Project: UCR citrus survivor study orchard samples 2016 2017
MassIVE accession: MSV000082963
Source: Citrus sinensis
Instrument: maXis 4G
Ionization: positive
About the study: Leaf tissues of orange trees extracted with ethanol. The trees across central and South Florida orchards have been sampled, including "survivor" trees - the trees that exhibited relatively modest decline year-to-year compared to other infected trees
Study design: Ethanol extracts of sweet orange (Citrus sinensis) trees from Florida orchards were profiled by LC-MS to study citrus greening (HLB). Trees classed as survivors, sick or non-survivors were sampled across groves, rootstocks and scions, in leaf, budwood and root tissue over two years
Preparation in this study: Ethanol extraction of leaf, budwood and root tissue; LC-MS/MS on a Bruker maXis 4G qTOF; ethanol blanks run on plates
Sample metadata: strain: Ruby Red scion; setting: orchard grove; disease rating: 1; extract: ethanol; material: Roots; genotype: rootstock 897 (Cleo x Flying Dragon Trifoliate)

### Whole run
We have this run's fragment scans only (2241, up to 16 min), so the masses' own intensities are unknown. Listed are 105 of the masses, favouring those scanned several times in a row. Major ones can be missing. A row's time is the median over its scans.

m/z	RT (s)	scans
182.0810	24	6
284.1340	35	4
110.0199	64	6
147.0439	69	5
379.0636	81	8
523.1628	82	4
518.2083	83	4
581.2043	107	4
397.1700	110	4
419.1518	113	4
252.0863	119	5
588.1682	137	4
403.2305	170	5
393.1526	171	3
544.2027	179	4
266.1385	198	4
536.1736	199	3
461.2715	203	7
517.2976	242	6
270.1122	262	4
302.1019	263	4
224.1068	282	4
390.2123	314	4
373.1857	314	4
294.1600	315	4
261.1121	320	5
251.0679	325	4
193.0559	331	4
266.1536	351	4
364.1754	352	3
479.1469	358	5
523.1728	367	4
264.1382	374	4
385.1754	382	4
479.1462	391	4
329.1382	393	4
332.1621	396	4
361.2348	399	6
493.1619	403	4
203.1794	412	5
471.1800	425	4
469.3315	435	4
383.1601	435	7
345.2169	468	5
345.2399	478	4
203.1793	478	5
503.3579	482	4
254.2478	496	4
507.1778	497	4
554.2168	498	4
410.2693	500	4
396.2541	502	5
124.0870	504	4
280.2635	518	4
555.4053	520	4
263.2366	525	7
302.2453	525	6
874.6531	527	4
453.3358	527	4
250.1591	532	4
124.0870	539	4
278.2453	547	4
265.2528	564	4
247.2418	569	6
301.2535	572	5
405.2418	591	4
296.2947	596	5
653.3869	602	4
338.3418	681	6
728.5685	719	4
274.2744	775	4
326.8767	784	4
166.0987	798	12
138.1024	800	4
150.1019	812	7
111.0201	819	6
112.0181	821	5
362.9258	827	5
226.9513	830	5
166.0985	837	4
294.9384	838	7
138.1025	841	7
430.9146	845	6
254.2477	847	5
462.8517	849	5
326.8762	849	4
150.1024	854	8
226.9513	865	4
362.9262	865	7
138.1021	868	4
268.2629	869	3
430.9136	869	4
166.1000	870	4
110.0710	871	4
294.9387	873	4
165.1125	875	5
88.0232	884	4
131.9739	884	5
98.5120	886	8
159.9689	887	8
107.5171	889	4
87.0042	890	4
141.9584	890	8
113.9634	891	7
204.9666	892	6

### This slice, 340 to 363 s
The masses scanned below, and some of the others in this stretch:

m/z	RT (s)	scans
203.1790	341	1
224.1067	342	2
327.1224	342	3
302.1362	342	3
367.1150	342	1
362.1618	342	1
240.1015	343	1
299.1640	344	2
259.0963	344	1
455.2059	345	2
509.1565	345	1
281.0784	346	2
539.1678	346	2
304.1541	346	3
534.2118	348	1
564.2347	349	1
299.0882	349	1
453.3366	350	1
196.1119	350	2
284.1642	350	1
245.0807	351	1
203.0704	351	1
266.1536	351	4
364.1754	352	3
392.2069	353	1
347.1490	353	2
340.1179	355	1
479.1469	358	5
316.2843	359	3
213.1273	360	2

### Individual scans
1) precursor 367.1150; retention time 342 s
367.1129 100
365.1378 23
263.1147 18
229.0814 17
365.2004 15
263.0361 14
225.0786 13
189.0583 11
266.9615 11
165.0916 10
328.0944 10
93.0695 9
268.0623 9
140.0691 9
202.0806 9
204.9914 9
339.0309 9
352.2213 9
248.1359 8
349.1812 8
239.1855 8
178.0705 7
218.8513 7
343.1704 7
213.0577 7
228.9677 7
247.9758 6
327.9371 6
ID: Composition C19H20NaO6+; not identified further. Another ion of the same compound would help confirm this.

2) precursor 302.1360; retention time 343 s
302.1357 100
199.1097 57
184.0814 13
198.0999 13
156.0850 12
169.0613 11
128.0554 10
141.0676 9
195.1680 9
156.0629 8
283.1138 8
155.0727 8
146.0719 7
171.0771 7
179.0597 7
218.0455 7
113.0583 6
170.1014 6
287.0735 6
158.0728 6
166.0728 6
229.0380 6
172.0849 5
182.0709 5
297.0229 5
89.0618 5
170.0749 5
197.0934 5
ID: Ion formula probably C15H21NNaO4+. Estimated probability 0.60.
Peak assignments: m/z 302.1357 precursor | m/z 199.1097 C12H16NaO+ | m/z 197.0934 C12H14NaO+ | m/z 171.0771 C10H12NaO+ | m/z 169.0613 C10H10NaO+ | m/z 158.0728 C11H10O+• | m/z 156.0629 C5H11NNaO3+ | m/z 155.0727 C11H9N+• | m/z 146.0719 C10H10O+•

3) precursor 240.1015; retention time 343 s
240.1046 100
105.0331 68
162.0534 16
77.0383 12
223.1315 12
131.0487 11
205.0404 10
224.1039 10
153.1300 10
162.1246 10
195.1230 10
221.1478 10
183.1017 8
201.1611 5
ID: Formula candidates: C15H14NO2+ 0.69. If right, neutral C15H13NO2, [M+H]+. If C15H14NO2+: fragment formulas: 131.0487 C9H7O+, 105.0331 C7H5O+, 77.0383 C6H5+. Mass differences fit C6H6 to 162.0534.

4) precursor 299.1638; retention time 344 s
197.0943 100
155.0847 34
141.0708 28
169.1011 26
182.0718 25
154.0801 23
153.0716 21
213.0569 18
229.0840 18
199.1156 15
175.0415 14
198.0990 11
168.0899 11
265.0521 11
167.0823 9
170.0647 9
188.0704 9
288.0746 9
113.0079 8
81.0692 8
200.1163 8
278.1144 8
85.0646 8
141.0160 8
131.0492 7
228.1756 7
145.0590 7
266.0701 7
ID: Ion formula probably C19H23O3+.

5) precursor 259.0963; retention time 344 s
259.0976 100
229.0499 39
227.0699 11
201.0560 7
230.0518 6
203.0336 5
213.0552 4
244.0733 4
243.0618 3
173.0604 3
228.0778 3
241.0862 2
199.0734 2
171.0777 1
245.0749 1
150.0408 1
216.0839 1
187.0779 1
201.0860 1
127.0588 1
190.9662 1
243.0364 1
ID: [M+H]+ of C15H14O4; a weak lead is Xanthoxyletin, COc1c2c(cc3oc(=O)ccc13)OC(C)(C)C=C2 or something close to it. Estimated probability 0.61.
Structure candidates for C15H14O4 [M+H]+, most likely first: 0.28 Xanthoxyletin, COc1c2c(cc3oc(=O)ccc13)OC(C)(C)C=C2 | 0.72 something else
Peak assignments: m/z 259.0976 precursor | m/z 241.0862 C15H13O3+ (H2O lost) | m/z 229.0499 C13H9O4+ (C2H6 lost) | m/z 227.0699 C14H11O3+ (CH4O lost) | m/z 213.0552 C13H9O3+ (C2H6O lost) | m/z 203.0336 C11H7O4+ (C4H8 lost) | m/z 173.0604 C11H9O2+ (C4H6O2 lost)

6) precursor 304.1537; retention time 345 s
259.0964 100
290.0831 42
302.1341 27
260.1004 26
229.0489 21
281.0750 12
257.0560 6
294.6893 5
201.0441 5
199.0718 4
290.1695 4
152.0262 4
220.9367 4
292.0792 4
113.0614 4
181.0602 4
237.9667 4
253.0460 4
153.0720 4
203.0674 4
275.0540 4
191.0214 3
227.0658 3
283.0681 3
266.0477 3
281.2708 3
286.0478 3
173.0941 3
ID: Composition C17H22NO4+; not identified further. A better scan would help confirm this. Much of the strong signal is not assigned to this ion.

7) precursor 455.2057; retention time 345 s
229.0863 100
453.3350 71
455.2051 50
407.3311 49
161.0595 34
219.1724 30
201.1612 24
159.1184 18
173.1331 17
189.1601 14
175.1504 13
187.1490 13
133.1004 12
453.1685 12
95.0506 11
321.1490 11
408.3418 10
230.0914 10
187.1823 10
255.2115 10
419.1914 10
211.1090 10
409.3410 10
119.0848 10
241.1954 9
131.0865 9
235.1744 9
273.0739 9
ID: Ion formula probably C26H31O7+.

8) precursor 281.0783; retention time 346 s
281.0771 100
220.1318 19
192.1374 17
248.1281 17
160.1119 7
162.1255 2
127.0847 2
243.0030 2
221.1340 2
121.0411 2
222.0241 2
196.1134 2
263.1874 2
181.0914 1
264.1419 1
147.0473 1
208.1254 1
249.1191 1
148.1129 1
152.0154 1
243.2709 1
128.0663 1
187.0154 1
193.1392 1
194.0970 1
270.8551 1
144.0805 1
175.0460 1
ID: Ion formula probably C15H14NaO4+. A better scan would help confirm this.

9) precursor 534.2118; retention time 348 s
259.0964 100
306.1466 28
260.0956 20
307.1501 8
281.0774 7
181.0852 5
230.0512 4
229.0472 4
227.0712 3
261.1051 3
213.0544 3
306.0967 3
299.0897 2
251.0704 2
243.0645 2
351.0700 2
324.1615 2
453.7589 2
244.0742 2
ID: Ion formula probably C30H32NO8+. Estimated probability 0.68.
Peak assignments: m/z 306.1466 C17H22O5+• | m/z 259.0964 C15H15O4+ | m/z 181.0852 C10H13O3+

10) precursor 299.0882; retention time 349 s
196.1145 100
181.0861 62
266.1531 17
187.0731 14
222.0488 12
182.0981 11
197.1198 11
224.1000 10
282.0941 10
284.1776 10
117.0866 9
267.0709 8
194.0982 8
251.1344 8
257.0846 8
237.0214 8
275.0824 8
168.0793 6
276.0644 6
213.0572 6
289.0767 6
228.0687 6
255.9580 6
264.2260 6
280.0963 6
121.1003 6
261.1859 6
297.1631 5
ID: Ion formula probably C15H16NaO5+. A better scan would help confirm this. Much of the strong signal is not assigned to this ion.

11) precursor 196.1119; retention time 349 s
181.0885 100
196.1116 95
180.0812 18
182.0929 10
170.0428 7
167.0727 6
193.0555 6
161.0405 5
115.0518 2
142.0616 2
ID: Ion C14H14N+, likely [M+H]+ of C14H13N; structure open. Estimated probability 0.94.
Peak assignments: m/z 196.1116 precursor | m/z 181.0885 C13H11N+• | m/z 180.0812 C13H10N+ (CH4 lost)

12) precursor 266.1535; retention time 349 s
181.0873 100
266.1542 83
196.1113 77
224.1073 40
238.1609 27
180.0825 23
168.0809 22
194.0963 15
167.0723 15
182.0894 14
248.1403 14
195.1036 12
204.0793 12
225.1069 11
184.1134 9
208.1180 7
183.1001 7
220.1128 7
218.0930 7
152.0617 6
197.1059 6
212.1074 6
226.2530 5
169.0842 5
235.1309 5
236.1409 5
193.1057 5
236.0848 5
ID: Ion formula probably C18H20NO+. A better scan would help confirm this. Estimated probability 0.83.
Peak assignments: m/z 266.1542 precursor | m/z 224.1073 C15H14NO+ (C3H6 lost) | m/z 212.1074 C14H14NO+ (C4H6 lost) | m/z 196.1113 C14H14N+ (C4H6O lost) | m/z 195.1036 C14H13N+• | m/z 194.0963 C14H12N+ (C4H8O lost) | m/z 181.0873 C13H11N+• | m/z 168.0809 C12H10N+ (C6H10O lost) | m/z 167.0723 C12H9N+•

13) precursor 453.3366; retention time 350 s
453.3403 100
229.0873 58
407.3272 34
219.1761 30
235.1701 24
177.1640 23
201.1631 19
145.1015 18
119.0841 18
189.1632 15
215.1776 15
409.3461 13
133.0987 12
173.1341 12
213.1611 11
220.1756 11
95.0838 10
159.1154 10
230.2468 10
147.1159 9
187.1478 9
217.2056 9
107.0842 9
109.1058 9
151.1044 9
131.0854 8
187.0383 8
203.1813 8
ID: Mass differences fit CO2 to 409.3461. Low-mass fragments fit 131.0854 C10H11+.

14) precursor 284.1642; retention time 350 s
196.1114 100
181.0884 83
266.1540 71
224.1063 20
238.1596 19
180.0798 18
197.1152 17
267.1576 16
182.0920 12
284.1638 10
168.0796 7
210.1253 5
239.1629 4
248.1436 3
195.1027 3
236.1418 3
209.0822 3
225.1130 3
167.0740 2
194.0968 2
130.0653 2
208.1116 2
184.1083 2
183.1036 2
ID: Ion C18H22NO2+, likely [M+H]+ of C18H21NO2; structure open. Estimated probability 0.91.
Peak assignments: m/z 284.1638 precursor | m/z 266.1540 C18H20NO+ (H2O lost) | m/z 238.1596 C17H20N+ (CH2O2 lost) | m/z 224.1063 C15H14NO+ (C3H8O lost) | m/z 196.1114 C14H14N+ (C4H8O2 lost) | m/z 181.0884 C13H11N+• | m/z 180.0798 C13H10N+ | m/z 168.0796 C12H10N+

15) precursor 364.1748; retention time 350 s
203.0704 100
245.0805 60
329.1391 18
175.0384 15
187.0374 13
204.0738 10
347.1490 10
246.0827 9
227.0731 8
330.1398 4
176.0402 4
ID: Ion C19H26NO6+, likely [M+NH4]+ of C19H22O6; structure open. Estimated probability 0.99. Class: Coumarins and derivatives.
Structure candidates for C19H22O6 [M+NH4]+, most likely first: 0.08 CC(C)CC(=O)OC1C(O)c2c(ccc3ccc(=O)oc23)OC1(C)C | 0.04 CC(C)CC(=O)OC1c2c(ccc3ccc(=O)oc23)OC(C)(C)C1O | 0.03 CCC(C)C(=O)OC1c2c(ccc3ccc(=O)oc23)OC(C)(C)C1O | 0.85 something else
Peak assignments: m/z 347.1490 C19H23O6+ (NH3 lost) | m/z 245.0805 C14H13O4+ | m/z 203.0704 C12H11O3+ | m/z 175.0384 C10H7O3+

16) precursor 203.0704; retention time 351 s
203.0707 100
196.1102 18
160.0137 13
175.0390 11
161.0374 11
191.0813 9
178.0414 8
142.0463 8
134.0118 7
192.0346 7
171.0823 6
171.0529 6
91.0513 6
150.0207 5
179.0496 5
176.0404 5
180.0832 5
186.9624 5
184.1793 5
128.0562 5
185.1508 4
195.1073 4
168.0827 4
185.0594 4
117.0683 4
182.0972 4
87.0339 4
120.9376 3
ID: Ion formula probably C12H11O3+. A better scan would help confirm this.

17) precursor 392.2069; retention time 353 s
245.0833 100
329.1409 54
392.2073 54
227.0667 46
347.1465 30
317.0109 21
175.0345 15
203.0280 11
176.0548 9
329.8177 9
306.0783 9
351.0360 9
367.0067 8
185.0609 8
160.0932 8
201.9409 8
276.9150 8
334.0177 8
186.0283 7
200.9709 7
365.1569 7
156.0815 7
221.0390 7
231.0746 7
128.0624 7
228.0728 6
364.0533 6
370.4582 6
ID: Ion formula probably C21H30NO6+. A better scan would help confirm this. Much of the strong signal is not assigned to this ion.

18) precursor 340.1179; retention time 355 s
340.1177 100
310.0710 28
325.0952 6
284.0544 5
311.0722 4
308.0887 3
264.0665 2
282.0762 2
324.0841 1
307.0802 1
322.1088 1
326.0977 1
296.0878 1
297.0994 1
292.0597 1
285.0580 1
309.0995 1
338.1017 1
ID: Ion C19H18NO5+, likely [M+H]+ of C19H17NO5; structure open. Estimated probability 1.00. Class: Quinolines and derivatives.
Structure candidates for C19H17NO5 [M+H]+, most likely first: 0.20 COc1c(O)ccc2c(=O)c3c(O)cc4c(c3[nH]c12)C=CC(C)(C)O4 | 0.05 Citracridone III, Cn1c2c(O)c(O)ccc2c(=O)c2c(O)cc3c(c21)C=CC(C)(C)O3 | 0.75 something else
Peak assignments: m/z 340.1177 precursor | m/z 310.0710 C17H12NO5+ (C2H6 lost) | m/z 284.0544 C15H10NO5+ (C4H8 lost) | m/z 282.0762 C16H12NO4+ (C3H6O lost)

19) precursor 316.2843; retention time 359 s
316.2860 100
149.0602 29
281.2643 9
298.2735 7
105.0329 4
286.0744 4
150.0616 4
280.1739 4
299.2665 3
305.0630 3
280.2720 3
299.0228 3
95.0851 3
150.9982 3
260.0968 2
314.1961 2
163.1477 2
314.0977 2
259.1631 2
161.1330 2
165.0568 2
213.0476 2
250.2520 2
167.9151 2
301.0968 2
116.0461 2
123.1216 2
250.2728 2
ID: Composition C18H38NO3+; not identified further.

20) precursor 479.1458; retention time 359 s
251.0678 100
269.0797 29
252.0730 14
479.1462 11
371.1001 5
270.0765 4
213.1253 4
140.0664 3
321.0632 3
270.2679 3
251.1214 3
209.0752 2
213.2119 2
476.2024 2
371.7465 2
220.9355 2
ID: Ion formula probably C28H24NaO6+. A better scan would help confirm this. Estimated probability 0.90.
Peak assignments: m/z 479.1462 precursor | m/z 269.0797 C16H13O4+ | m/z 251.0678 C14H12NaO3+

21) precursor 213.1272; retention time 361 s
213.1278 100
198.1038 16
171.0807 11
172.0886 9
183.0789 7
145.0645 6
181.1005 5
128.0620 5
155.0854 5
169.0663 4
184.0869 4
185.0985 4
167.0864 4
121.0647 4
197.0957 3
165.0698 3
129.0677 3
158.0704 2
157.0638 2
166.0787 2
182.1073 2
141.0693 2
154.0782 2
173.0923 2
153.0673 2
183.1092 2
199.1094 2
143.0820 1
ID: Composition C15H17O+; not identified further. Estimated probability 1.00.
Peak assignments: m/z 213.1278 precursor | m/z 198.1038 C14H14O+• | m/z 197.0957 C14H13O+ (CH4 lost) | m/z 181.1005 C14H13+ (CH4O lost) | m/z 172.0886 C12H12O+• | m/z 171.0807 C12H11O+ (C3H6 lost) | m/z 165.0698 C13H9+ | m/z 157.0638 C11H9O+ (C4H8 lost) | m/z 155.0854 C12H11+ (C3H6O lost) | m/z 154.0782 C12H10+• | m/z 145.0645 C10H9O+ (C5H8 lost) | m/z 141.0693 C11H9+ (C4H8O lost) | m/z 128.0620 C10H8+• | m/z 121.0647 C8H9O+ (C7H8 lost)

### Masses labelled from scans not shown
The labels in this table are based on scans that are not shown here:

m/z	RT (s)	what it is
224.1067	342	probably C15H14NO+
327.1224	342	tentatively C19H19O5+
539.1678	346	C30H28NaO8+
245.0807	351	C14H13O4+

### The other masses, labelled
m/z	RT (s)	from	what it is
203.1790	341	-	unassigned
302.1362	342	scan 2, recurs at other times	tentatively C15H21NNaO4+ (perhaps background, or a peak's tail)
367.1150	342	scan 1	probably C19H20NaO6+
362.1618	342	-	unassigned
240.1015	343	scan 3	unassigned
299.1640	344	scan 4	tentatively C19H23O3+
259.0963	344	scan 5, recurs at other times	tentatively Xanthoxyletin or an isomer, C15H14O4 [M+H]+ (perhaps background, or a peak's tail)
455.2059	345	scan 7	tentatively C26H31O7+
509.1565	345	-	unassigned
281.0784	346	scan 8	tentatively C15H14NaO4+
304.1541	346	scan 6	probably C17H22NO4+ (the spectrum may be mixed)
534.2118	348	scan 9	tentatively C30H32NO8+
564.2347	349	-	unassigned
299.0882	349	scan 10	tentatively C15H16NaO5+ (the spectrum may be mixed)
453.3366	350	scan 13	unassigned
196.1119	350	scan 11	probably C14H13N [M+H]+
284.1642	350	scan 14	probably C18H21NO2 [M+H]+
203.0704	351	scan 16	tentatively C12H11O3+
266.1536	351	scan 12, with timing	probably [M+H-H2O]+ of the molecule that gives 284.1642 (C18H21NO2)
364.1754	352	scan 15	probably C19H22O6 [M+NH4]+
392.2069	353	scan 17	tentatively C21H30NO6+ (the spectrum may be mixed)
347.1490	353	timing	probably [M+H]+ of the molecule that gives 364.1754 (C19H22O6)
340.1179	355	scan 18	probably C19H17NO5 [M+H]+
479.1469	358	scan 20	tentatively C28H24NaO6+
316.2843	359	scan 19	probably C18H38NO3+
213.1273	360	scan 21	C15H17O+

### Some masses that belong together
- At 350 s, 2 masses probably come from one molecule, C18H21NO2: 284.1642 [M+H]+ and 266.1536 [M+H-H2O]+.
- At 352 s, 2 masses probably come from one molecule, C19H22O6: 364.1754 [M+NH4]+ and 347.1490 [M+H]+.